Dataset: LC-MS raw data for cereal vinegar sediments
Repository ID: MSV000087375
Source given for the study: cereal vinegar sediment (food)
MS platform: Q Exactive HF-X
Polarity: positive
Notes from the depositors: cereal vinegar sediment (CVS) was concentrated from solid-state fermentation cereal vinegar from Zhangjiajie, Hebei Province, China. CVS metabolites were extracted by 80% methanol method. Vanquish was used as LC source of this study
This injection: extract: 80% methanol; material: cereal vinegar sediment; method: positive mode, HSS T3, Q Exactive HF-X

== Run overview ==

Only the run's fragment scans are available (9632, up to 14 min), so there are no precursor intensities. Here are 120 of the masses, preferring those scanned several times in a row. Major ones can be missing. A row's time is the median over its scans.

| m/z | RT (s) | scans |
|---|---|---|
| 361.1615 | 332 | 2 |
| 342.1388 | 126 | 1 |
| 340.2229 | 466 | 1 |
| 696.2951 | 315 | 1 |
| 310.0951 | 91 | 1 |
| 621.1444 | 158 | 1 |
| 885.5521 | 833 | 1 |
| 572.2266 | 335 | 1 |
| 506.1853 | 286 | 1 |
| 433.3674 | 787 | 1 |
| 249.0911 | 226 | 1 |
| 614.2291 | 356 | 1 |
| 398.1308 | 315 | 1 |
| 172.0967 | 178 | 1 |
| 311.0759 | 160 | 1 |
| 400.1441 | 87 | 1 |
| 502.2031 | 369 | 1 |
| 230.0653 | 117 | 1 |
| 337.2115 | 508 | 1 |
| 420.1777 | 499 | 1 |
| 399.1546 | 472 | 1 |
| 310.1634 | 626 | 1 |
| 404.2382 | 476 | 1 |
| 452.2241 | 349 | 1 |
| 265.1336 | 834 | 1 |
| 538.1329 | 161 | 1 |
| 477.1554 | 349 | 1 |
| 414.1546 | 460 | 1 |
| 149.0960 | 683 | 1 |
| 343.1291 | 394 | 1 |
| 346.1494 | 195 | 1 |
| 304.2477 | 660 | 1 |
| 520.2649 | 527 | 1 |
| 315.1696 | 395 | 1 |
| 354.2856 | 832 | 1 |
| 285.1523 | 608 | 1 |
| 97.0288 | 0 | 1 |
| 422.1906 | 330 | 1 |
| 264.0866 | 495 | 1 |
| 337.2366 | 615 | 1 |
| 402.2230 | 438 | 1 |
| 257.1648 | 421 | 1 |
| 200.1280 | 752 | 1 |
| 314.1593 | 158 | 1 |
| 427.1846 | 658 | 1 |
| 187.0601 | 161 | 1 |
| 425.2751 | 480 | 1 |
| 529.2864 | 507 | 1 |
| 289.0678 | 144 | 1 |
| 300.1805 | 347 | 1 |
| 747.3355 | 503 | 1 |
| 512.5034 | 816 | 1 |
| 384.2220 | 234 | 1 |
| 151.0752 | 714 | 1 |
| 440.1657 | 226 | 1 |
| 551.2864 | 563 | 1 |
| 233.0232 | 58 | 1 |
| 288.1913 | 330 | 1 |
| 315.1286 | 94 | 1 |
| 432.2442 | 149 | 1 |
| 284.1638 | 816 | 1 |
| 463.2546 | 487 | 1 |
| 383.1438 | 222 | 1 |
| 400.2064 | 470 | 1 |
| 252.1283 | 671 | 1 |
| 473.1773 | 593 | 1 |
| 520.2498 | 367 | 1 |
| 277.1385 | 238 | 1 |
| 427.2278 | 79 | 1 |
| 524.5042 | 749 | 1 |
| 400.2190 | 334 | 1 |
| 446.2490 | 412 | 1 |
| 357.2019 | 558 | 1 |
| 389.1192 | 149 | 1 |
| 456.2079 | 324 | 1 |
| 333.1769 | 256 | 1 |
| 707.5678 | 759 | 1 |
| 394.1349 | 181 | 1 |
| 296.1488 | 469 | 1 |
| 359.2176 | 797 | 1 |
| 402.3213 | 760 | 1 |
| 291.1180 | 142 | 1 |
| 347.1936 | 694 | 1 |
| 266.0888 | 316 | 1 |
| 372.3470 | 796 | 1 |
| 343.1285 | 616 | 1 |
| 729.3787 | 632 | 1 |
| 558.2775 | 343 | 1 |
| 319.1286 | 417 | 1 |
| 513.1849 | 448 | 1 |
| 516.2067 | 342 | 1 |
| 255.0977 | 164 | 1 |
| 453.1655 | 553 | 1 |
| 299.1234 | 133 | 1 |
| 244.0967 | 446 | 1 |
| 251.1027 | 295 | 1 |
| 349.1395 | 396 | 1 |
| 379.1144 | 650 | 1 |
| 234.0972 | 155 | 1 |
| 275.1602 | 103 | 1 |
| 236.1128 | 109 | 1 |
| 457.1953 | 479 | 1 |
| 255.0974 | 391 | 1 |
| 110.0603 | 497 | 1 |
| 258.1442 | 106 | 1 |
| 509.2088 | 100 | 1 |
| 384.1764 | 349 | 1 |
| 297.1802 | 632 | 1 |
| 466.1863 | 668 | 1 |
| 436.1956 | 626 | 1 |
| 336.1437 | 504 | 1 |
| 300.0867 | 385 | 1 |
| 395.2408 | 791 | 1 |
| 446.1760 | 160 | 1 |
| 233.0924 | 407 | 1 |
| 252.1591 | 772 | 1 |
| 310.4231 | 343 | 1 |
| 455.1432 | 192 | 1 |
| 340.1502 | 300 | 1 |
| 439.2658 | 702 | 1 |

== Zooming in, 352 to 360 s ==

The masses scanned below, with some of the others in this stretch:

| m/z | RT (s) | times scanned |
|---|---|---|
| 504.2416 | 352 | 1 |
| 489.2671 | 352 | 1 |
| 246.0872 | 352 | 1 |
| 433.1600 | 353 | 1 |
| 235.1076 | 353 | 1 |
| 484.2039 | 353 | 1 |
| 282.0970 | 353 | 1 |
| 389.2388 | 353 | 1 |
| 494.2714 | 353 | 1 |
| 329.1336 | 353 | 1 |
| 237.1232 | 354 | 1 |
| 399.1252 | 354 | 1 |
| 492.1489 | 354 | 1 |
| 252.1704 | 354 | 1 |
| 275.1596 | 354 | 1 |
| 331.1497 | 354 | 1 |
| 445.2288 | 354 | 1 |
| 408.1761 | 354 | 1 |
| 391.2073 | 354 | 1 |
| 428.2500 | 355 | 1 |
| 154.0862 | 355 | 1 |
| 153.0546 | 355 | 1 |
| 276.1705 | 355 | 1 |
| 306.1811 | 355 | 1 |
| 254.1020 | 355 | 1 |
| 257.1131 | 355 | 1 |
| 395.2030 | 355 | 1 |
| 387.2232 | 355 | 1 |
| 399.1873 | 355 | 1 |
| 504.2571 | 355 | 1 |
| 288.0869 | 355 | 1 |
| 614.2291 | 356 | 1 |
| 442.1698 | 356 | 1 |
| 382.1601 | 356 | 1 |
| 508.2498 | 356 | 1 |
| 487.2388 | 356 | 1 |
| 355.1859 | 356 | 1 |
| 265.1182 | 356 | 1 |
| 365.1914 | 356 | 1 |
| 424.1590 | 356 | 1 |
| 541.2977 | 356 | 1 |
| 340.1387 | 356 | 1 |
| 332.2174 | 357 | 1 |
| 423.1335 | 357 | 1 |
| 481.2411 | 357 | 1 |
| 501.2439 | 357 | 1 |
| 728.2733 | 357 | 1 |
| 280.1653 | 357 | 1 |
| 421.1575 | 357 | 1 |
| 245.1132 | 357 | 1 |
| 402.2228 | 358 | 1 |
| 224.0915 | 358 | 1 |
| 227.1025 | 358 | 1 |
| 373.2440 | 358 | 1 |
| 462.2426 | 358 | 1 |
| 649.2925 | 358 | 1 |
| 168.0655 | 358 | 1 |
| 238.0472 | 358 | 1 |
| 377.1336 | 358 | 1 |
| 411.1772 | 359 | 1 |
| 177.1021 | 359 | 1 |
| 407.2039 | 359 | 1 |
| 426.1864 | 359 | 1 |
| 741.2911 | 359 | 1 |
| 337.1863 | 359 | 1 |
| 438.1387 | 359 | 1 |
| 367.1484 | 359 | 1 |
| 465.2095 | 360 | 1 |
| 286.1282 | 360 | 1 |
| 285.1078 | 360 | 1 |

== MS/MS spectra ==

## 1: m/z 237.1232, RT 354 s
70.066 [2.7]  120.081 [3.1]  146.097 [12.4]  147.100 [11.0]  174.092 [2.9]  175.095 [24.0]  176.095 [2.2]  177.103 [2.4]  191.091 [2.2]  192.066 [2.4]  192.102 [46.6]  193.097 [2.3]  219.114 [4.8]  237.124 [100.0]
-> Ion C12H17N2O3+, likely [M+H]+ of C12H16N2O3; structure open. Likely class: Carboxylic acids and derivatives.
Structure candidates for C12H16N2O3 [M+H]+, most likely first: CC(NC(Cc1ccccc1)C(N)=O)C(=O)O: 0.13 | something else: 0.87
Peak assignments: 70.066 = C4H8N+ | 120.081 = C8H10N+ | 146.097 = C10H12N+ (loss of C2H5NO3) | 174.092 = C11H12NO+ (loss of CH5NO2) | 192.066 = C10H10NO3+ (loss of C2H7N) | 192.102 = C11H14NO2+ (loss of CH3NO) | 193.097 = C10H13N2O2+ (loss of C2H4O) | 219.114 = C12H15N2O2+ (loss of H2O) | 237.124 = C12H17N2O3+ precursor

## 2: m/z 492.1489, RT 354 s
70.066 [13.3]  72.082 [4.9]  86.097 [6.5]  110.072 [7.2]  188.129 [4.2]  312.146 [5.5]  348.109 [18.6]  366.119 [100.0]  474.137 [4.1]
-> Ranked ion formulas (unconfirmed): C23H26NO11+ 0.86; C17H27N5O10P+ 0.12. Under C23H26NO11+: assigned ions: 366.119 C17H20NO8+, 348.109 C17H18NO7+, 312.146 C15H22NO6+, 188.129 C9H18NO3+, 86.097 C5H12N+, 72.082 C4H10N+, 70.066 C4H8N+.

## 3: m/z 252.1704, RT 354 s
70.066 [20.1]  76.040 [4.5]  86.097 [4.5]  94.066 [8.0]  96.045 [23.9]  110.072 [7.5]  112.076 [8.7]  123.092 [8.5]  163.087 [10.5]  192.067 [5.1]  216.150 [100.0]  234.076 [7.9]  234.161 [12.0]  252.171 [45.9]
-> Best formula C13H21N3O2 as [M+H]+; not identified further.
Peak assignments: 70.066 = C4H8N+ | 76.040 = C2H6NO2+ | 86.097 = C5H12N+ | 94.066 = C6H8N+ | 96.045 = C5H6NO+ | 110.072 = C5H8N3+ | 112.076 = C6H10NO+ | 123.092 = C7H11N2+ | 163.087 = C9H11N2O+ (loss of C4H11NO) | 216.150 = C13H18N3+ (loss of 2 H2O) | 234.161 = C13H20N3O+ (loss of H2O) | 252.171 = C13H22N3O2+ precursor

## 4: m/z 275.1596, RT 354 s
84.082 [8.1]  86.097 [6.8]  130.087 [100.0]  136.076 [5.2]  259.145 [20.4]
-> Ion C12H23N2O5+, likely [M+H]+ of C12H22N2O5; structure open. Likely class: Carboxylic acids and derivatives.
Peak assignments: 84.082 = C5H10N+ | 86.097 = C5H12N+ | 130.087 = C6H12NO2+ | 136.076 = C8H10NO+

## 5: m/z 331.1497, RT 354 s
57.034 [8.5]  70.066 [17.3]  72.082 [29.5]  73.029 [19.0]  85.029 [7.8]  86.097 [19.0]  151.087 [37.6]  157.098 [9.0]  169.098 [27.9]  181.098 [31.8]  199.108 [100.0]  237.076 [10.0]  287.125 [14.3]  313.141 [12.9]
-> Ion C14H23N2O7+, likely [M+H]+ of C14H22N2O7; structure open.
Peak assignments: 57.034 = C3H5O+ | 70.066 = C4H8N+ | 72.082 = C4H10N+ | 73.029 = C3H5O2+ | 85.029 = C4H5O2+ | 86.097 = C5H12N+ | 151.087 = C8H11N2O+ | 157.098 = C7H13N2O2+ | 169.098 = C8H13N2O2+ | 181.098 = C9H13N2O2+ | 199.108 = C9H15N2O3+ | 237.076 = C12H13O5+ | 287.125 = C12H19N2O6+ (loss of C2H4O) | 313.141 = C14H21N2O6+ (loss of H2O)

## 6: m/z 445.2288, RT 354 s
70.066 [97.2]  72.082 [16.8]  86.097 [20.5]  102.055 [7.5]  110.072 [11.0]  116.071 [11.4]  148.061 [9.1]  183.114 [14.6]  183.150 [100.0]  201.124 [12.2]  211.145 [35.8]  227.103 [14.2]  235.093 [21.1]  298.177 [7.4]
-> Ion C19H33N4O8+, likely [M+H]+ of C19H32N4O8; structure open. Likely class: Polypeptides.
Peak assignments: 70.066 = C4H8N+ | 72.082 = C4H10N+ | 86.097 = C5H12N+ | 102.055 = C4H8NO2+ | 110.072 = C5H8N3+ | 116.071 = C5H10NO2+ | 148.061 = C5H10NO4+ | 183.114 = C9H15N2O2+ | 183.150 = C10H19N2O+ | 201.124 = C9H17N2O3+ | 211.145 = C11H19N2O2+ | 227.103 = C10H15N2O4+ | 235.093 = C8H15N2O6+ | 298.177 = C14H24N3O4+

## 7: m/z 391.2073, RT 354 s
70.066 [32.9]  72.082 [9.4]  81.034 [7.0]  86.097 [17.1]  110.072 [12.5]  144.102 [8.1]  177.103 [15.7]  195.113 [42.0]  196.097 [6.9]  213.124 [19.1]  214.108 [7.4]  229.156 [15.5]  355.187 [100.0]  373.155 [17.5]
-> Ion C17H31N2O8+, likely [M+H]+ of C17H30N2O8; structure open. Likely class: Carboxylic acids and derivatives.
Peak assignments: 70.066 = C4H8N+ | 72.082 = C4H10N+ | 81.034 = C5H5O+ | 86.097 = C5H12N+ | 144.102 = C7H14NO2+ | 177.103 = C10H13N2O+ | 195.113 = C10H15N2O2+ | 196.097 = C10H14NO3+ | 213.124 = C10H17N2O3+ | 214.108 = C10H16NO4+ | 229.156 = C11H21N2O3+ | 355.187 = C17H27N2O6+ (loss of 2 H2O)

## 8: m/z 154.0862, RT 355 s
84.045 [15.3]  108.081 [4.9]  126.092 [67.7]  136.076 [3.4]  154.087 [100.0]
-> Ion formula C8H12NO2+; adduct and structure open. Possibly formed in the source.
Peak assignments: 84.045 = C4H6NO+ (loss of C4H6O) | 108.081 = C7H10N+ (loss of CH2O2) | 126.092 = C7H12NO+ (loss of CO) | 136.076 = C8H10NO+ (loss of H2O) | 154.087 = C8H12NO2+ precursor

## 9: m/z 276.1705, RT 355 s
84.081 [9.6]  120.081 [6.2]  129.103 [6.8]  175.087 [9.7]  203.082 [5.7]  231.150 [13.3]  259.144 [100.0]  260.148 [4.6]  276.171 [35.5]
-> Ion C15H22N3O2+, likely [M+H]+ of C15H21N3O2; structure open. Likely class: Carboxylic acids and derivatives.
Structure candidates for C15H21N3O2 [M+H]+, most likely first: 3-(4-aminobutyl)-6-benzylpiperazine-2,5-dione, NCCCCC1NC(=O)C(Cc2ccccc2)NC1=O: 0.39 | something else: 0.61
Peak assignments: 84.081 = C5H10N+ | 120.081 = C8H10N+ | 129.103 = C6H13N2O+ | 175.087 = C10H11N2O+ | 203.082 = C11H11N2O2+ (loss of C4H11N) | 231.150 = C14H19N2O+ (loss of CH3NO) | 259.144 = C15H19N2O2+ (loss of NH3) | 276.171 = C15H22N3O2+ precursor

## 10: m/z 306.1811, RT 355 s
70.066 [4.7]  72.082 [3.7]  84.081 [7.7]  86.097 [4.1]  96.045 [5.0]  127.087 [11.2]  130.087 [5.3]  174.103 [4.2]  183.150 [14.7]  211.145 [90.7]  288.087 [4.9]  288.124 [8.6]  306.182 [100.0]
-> Ion formula C16H24N3O3+; adduct and structure open. Possibly formed in the source.
Peak assignments: 70.066 = C4H8N+ | 72.082 = C4H10N+ | 84.081 = C5H10N+ | 86.097 = C5H12N+ | 96.045 = C5H6NO+ | 127.087 = C6H11N2O+ | 130.087 = C6H12NO2+ | 174.103 = C10H12N3+ | 183.150 = C10H19N2O+ | 211.145 = C11H19N2O2+ (loss of C5H5NO) | 306.182 = C16H24N3O3+ precursor

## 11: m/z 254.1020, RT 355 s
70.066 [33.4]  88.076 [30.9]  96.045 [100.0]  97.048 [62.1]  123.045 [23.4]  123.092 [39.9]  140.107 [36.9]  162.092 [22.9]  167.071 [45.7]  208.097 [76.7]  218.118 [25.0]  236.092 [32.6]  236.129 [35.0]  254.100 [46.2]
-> Ion C12H16NO5+, likely [M+H]+ of C12H15NO5; structure open.
Peak assignments: 70.066 = C4H8N+ | 88.076 = C4H10NO+ | 96.045 = C5H6NO+ | 123.045 = C7H7O2+ | 140.107 = C8H14NO+ | 162.092 = C10H12NO+ (loss of C2H4O4) | 167.071 = C9H11O3+ (loss of C3H5NO2) | 208.097 = C11H14NO3+ (loss of CH2O2) | 236.092 = C12H14NO4+ (loss of H2O)

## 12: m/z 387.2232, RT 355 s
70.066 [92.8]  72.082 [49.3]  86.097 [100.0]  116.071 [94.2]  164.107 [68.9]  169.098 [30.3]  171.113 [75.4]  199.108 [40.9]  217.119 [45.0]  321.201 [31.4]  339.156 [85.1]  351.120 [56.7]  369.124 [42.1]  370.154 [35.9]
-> Ion C17H31N4O6+, likely [M+H]+ of C17H30N4O6; structure open.
Peak assignments: 70.066 = C4H8N+ | 72.082 = C4H10N+ | 86.097 = C5H12N+ | 116.071 = C5H10NO2+ | 164.107 = C10H14NO+ | 169.098 = C8H13N2O2+ | 171.113 = C8H15N2O2+ | 199.108 = C9H15N2O3+ | 217.119 = C9H17N2O4+

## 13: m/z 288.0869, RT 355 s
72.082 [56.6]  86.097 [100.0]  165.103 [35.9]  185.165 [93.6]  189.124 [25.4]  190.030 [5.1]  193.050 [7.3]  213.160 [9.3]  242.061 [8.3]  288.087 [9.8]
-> Small ions: 86.097 C5H12N+, 72.082 C4H10N+.

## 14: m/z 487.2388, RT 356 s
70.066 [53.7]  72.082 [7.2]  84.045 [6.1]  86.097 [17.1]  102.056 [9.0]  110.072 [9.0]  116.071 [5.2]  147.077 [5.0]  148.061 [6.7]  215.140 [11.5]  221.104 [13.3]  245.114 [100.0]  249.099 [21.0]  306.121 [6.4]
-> Ion C21H35N4O9+, likely [M+H]+ of C21H34N4O9; structure open. Likely class: Polypeptides.
Structure candidates for C21H34N4O9 [M+H]+, most likely first: CC(C)CC(N)C(=O)NC(CCC(=O)O)C(=O)N1CCCC1C(=O)NC(CCC(=O)O)C(=O)O (in silico): 0.07 | CCC(C)C(N)C(=O)NC(CCC(=O)O)C(=O)N1CCCC1C(=O)NC(CCC(=O)O)C(=O)O (in silico): 0.05 | something else: 0.88
Peak assignments: 70.066 = C4H8N+ | 72.082 = C4H10N+ | 84.045 = C4H6NO+ | 86.097 = C5H12N+ | 102.056 = C4H8NO2+ | 110.072 = C5H8N3+ | 116.071 = C5H10NO2+ | 147.077 = C5H11N2O3+ | 148.061 = C5H10NO4+ | 215.140 = C10H19N2O3+ | 221.104 = C10H13N4O2+ | 245.114 = C10H17N2O5+

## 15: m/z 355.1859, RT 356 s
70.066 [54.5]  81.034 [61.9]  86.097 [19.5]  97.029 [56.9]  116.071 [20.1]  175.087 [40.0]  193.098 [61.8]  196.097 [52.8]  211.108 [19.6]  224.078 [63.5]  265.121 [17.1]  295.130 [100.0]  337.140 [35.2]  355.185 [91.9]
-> Elutes with scan 7, and together they fit one molecule, C17H30N2O8, as [M+H]+ there and [M+H-2H2O]+ here. So this ion is probably C17H27N2O6+.
Peak assignments: 70.066 = C4H8N+ | 81.034 = C5H5O+ | 86.097 = C5H12N+ | 97.029 = C5H5O2+ | 116.071 = C5H10NO2+ | 175.087 = C10H11N2O+ | 193.098 = C10H13N2O2+ | 196.097 = C10H14NO3+ | 211.108 = C10H15N2O3+ | 295.130 = C14H19N2O5+ (loss of C3H8O) | 355.185 = C17H27N2O6+ precursor

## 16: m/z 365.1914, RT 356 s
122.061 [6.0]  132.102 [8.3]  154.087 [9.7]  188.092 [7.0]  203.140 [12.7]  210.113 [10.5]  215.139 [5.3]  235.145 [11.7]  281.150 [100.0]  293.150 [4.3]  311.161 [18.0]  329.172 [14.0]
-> Ion C15H29N2O8+, likely [M+H]+ of C15H28N2O8; structure open.
Peak assignments: 122.061 = C7H8NO+ | 132.102 = C6H14NO2+ | 154.087 = C8H12NO2+ | 188.092 = C8H14NO4+ | 203.140 = C9H19N2O3+ | 215.139 = C10H19N2O3+ | 235.145 = C13H19N2O2+ | 281.150 = C14H21N2O4+ | 293.150 = C15H21N2O4+ | 311.161 = C15H23N2O5+ (loss of 3 H2O) | 329.172 = C15H25N2O6+ (loss of 2 H2O)

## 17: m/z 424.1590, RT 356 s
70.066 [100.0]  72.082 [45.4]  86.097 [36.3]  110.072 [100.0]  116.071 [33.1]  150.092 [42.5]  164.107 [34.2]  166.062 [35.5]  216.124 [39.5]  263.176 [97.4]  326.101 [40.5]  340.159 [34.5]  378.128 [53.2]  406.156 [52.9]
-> Small ions: 150.092 C9H12NO+, 116.071 C5H10NO2+, 110.072 C5H8N3+, 86.097 C5H12N+, 72.082 C4H10N+, 70.066 C4H8N+.

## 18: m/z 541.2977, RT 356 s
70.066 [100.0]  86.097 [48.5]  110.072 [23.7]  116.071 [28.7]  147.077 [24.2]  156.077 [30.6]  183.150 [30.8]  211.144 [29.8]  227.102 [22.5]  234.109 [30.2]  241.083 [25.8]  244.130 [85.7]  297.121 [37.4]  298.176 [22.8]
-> Ion C24H41N6O8+, likely [M+H]+ of C24H40N6O8; structure open.
Peak assignments: 70.066 = C4H8N+ | 86.097 = C5H12N+ | 110.072 = C5H8N3+ | 116.071 = C5H10NO2+ | 147.077 = C5H11N2O3+ | 156.077 = C6H10N3O2+ | 183.150 = C10H19N2O+ | 211.144 = C11H19N2O2+ | 227.102 = C8H13N5O3+• | 234.109 = C8H16N3O5+ | 241.083 = C10H13N2O5+ | 244.130 = C10H18N3O4+ | 297.121 = C12H17N4O5+ | 298.176 = C12H22N6O3+•

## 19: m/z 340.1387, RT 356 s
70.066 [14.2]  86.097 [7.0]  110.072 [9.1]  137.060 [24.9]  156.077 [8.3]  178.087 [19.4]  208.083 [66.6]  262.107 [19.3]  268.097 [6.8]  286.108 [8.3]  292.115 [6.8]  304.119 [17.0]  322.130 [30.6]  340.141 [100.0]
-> Ion formula C16H22NO7+; adduct and structure open.
Peak assignments: 70.066 = C4H8N+ | 86.097 = C5H12N+ | 137.060 = C8H9O2+ | 178.087 = C10H12NO2+ | 208.083 = C7H14NO6+ | 268.097 = C16H14NO3+ | 286.108 = C16H16NO4+ (loss of 3 H2O) | 304.119 = C16H18NO5+ (loss of 2 H2O) | 322.130 = C16H20NO6+ (loss of H2O) | 340.141 = C16H22NO7+ precursor

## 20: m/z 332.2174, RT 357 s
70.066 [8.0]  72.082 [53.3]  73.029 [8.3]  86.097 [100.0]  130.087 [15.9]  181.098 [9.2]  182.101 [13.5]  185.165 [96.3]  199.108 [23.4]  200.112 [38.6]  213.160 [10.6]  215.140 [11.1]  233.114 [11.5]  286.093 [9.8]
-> Ion C15H30N3O5+, likely [M+H]+ of C15H29N3O5; structure open.
Peak assignments: 70.066 = C4H8N+ | 72.082 = C4H10N+ | 73.029 = C3H5O2+ | 86.097 = C5H12N+ | 130.087 = C6H12NO2+ | 181.098 = C9H13N2O2+ | 185.165 = C10H21N2O+ | 199.108 = C9H15N2O3+ | 213.160 = C11H21N2O2+ | 215.140 = C10H19N2O3+ | 233.114 = C9H17N2O5+ (loss of C6H13N)

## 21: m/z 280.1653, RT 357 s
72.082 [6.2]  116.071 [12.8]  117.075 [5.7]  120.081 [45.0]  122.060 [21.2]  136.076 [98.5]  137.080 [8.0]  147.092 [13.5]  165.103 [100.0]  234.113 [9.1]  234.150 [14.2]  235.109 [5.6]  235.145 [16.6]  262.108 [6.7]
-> Ion C14H22N3O3+, likely [M+H]+ of C14H21N3O3; structure open.
Peak assignments: 72.082 = C4H10N+ | 116.071 = C5H10NO2+ | 120.081 = C8H10N+ | 122.060 = C7H8NO+ | 136.076 = C8H10NO+ | 147.092 = C9H11N2+ | 165.103 = C9H13N2O+ | 234.113 = C13H16NO3+ (loss of CH6N2) | 235.109 = C12H15N2O3+ (loss of C2H7N) | 235.145 = C13H19N2O2+ (loss of CH3NO)

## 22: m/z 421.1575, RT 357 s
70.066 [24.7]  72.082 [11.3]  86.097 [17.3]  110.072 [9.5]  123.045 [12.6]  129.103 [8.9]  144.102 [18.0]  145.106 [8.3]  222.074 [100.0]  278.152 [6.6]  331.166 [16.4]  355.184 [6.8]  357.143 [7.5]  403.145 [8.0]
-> Ranked ion formulas (unconfirmed): C18H26N2NaO8+ 0.41; C16H21N8O6+ 0.26. Small ions: 144.102 C7H14NO2+, 129.103 C6H13N2O+, 123.045 C7H7O2+, 110.072 C5H8N3+, 86.097 C5H12N+, 72.082 C4H10N+, 70.066 C4H8N+.

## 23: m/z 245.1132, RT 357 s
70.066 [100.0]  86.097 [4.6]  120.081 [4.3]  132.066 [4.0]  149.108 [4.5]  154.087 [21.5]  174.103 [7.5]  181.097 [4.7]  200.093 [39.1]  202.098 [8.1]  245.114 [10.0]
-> Ion formula C10H17N2O5+; adduct and structure open. Likely class: Carboxylic acids and derivatives.
Peak assignments: 70.066 = C4H8N+ | 86.097 = C5H12N+ | 120.081 = C8H10N+ | 132.066 = C5H10NO3+ | 149.108 = C9H13N2+ (loss of CH4O5) | 154.087 = C8H12NO2+ (loss of C2H5NO3) | 181.097 = C9H13N2O2+ (loss of CH2O2 + H2O) | 200.093 = C9H14NO4+ (loss of CH3NO) | 245.114 = C10H17N2O5+ precursor

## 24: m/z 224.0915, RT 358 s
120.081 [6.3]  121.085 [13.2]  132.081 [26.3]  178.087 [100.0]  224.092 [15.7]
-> Ion formula C11H14NO4+; adduct and structure open. Likely class: Carboxylic acids and derivatives.
Peak assignments: 120.081 = C8H10N+ | 132.081 = C9H10N+ (loss of C2H4O4) | 178.087 = C10H12NO2+ (loss of CH2O2) | 224.092 = C11H14NO4+ precursor

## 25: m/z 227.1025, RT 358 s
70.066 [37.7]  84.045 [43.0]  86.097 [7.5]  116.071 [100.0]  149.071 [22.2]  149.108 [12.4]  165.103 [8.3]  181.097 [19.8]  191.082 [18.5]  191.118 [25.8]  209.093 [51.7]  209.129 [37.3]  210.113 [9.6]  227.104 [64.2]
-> Ion formula C10H15N2O4+; adduct and structure open. Likely class: Carboxylic acids and derivatives.
Peak assignments: 70.066 = C4H8N+ | 84.045 = C4H6NO+ | 86.097 = C5H12N+ | 116.071 = C5H10NO2+ | 149.071 = C8H9N2O+ (loss of C2H6O3) | 149.108 = C9H13N2+ (loss of CH2O4) | 165.103 = C9H13N2O+ (loss of CH2O3) | 181.097 = C9H13N2O2+ (loss of CH2O2) | 191.082 = C10H11N2O2+ (loss of 2 H2O) | 209.093 = C10H13N2O3+ (loss of H2O) | 227.104 = C10H15N2O4+ precursor

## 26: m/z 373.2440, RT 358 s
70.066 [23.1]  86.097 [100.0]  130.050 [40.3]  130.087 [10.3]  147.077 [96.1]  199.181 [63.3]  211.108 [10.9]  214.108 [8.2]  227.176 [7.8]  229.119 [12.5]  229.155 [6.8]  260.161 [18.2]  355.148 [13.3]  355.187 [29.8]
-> Ion C17H33N4O5+, likely [M+H]+ of C17H32N4O5; structure open.
Peak assignments: 70.066 = C4H8N+ | 86.097 = C5H12N+ | 130.050 = C5H8NO3+ | 130.087 = C6H12NO2+ | 147.077 = C5H11N2O3+ | 199.181 = C11H23N2O+ | 211.108 = C10H15N2O3+ | 214.108 = C10H16NO4+ | 227.176 = C12H23N2O2+ | 229.119 = C10H17N2O4+ | 229.155 = C11H21N2O3+ | 260.161 = C11H22N3O4+

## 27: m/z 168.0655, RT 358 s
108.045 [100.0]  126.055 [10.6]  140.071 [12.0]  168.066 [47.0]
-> Ion formula C8H10NO3+; adduct and structure open.
Peak assignments: 108.045 = C6H6NO+ (loss of C2H4O2) | 126.055 = C6H8NO2+ (loss of C2H2O) | 140.071 = C7H10NO2+ (loss of CO) | 168.066 = C8H10NO3+ precursor

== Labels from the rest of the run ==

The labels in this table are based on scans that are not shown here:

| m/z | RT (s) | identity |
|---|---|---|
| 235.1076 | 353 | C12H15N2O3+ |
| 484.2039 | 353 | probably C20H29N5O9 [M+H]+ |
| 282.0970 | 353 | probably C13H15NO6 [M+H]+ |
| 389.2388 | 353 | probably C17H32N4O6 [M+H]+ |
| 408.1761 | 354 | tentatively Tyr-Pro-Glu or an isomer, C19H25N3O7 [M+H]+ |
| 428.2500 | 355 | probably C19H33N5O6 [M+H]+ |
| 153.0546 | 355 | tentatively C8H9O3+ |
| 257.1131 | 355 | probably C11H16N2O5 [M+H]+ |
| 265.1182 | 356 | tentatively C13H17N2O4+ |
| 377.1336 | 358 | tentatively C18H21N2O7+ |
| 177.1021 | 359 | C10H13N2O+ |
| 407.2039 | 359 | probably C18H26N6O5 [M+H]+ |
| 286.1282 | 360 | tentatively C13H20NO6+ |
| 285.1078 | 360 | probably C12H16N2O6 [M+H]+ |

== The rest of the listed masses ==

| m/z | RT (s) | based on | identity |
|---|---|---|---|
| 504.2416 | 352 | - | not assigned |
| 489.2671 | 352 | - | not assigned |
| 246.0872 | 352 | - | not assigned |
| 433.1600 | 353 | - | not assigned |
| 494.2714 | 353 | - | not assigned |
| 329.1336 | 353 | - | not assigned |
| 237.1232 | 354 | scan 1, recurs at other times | probably C12H16N2O3 [M+H]+ (perhaps background, or a peak's tail) |
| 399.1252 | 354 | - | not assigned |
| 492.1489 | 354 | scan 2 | not assigned |
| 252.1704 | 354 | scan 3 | probably C13H21N3O2 [M+H]+ |
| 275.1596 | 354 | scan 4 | probably C12H22N2O5 [M+H]+ |
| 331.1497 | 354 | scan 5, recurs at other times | probably C14H22N2O7 [M+H]+ (perhaps background, or a peak's tail) |
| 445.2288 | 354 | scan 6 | probably C19H32N4O8 [M+H]+ |
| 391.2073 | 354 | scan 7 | probably C17H30N2O8 [M+H]+ |
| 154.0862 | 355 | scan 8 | C8H12NO2+ |
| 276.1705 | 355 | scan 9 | probably C15H21N3O2 [M+H]+ |
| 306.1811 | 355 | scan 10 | probably C16H24N3O3+ |
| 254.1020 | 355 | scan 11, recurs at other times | probably C12H15NO5 [M+H]+ (perhaps background, or a peak's tail) |
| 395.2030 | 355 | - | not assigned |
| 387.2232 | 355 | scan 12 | probably C17H30N4O6 [M+H]+ |
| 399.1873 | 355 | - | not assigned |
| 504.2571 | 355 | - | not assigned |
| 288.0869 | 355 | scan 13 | not assigned |
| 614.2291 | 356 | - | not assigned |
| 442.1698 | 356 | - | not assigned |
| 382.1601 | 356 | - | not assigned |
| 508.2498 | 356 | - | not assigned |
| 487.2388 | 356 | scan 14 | probably C21H34N4O9 [M+H]+ |
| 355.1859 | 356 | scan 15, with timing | probably [M+H-2H2O]+ of the molecule that gives 391.2073 (C17H30N2O8) |
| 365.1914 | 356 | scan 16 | probably C15H28N2O8 [M+H]+ |
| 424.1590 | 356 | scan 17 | not assigned |
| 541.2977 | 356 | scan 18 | probably C24H40N6O8 [M+H]+ |
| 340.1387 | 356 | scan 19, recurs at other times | C16H22NO7+ (perhaps background, or a peak's tail) |
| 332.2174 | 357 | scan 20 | probably C15H29N3O5 [M+H]+ |
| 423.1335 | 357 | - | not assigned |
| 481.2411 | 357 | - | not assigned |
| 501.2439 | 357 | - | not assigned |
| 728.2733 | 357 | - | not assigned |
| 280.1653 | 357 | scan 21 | probably C14H21N3O3 [M+H]+ |
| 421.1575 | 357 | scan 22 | not assigned |
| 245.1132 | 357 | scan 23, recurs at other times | C10H17N2O5+ (perhaps background, or a peak's tail) |
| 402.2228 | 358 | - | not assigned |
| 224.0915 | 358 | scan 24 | C11H14NO4+ |
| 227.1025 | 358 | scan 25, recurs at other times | C10H15N2O4+ (perhaps background, or a peak's tail) |
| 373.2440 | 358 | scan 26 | probably C17H32N4O5 [M+H]+ |
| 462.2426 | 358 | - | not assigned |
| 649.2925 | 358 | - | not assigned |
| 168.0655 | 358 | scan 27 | C8H10NO3+ |
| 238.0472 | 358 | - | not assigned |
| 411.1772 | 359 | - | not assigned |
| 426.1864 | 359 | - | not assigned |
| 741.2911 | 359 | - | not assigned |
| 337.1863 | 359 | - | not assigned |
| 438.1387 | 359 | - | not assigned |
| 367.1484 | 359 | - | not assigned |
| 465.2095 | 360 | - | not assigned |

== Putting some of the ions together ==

- At 354 s, 2 masses probably come from one molecule, C17H30N2O8: 391.2073 [M+H]+ and 355.1859 [M+H-2H2O]+.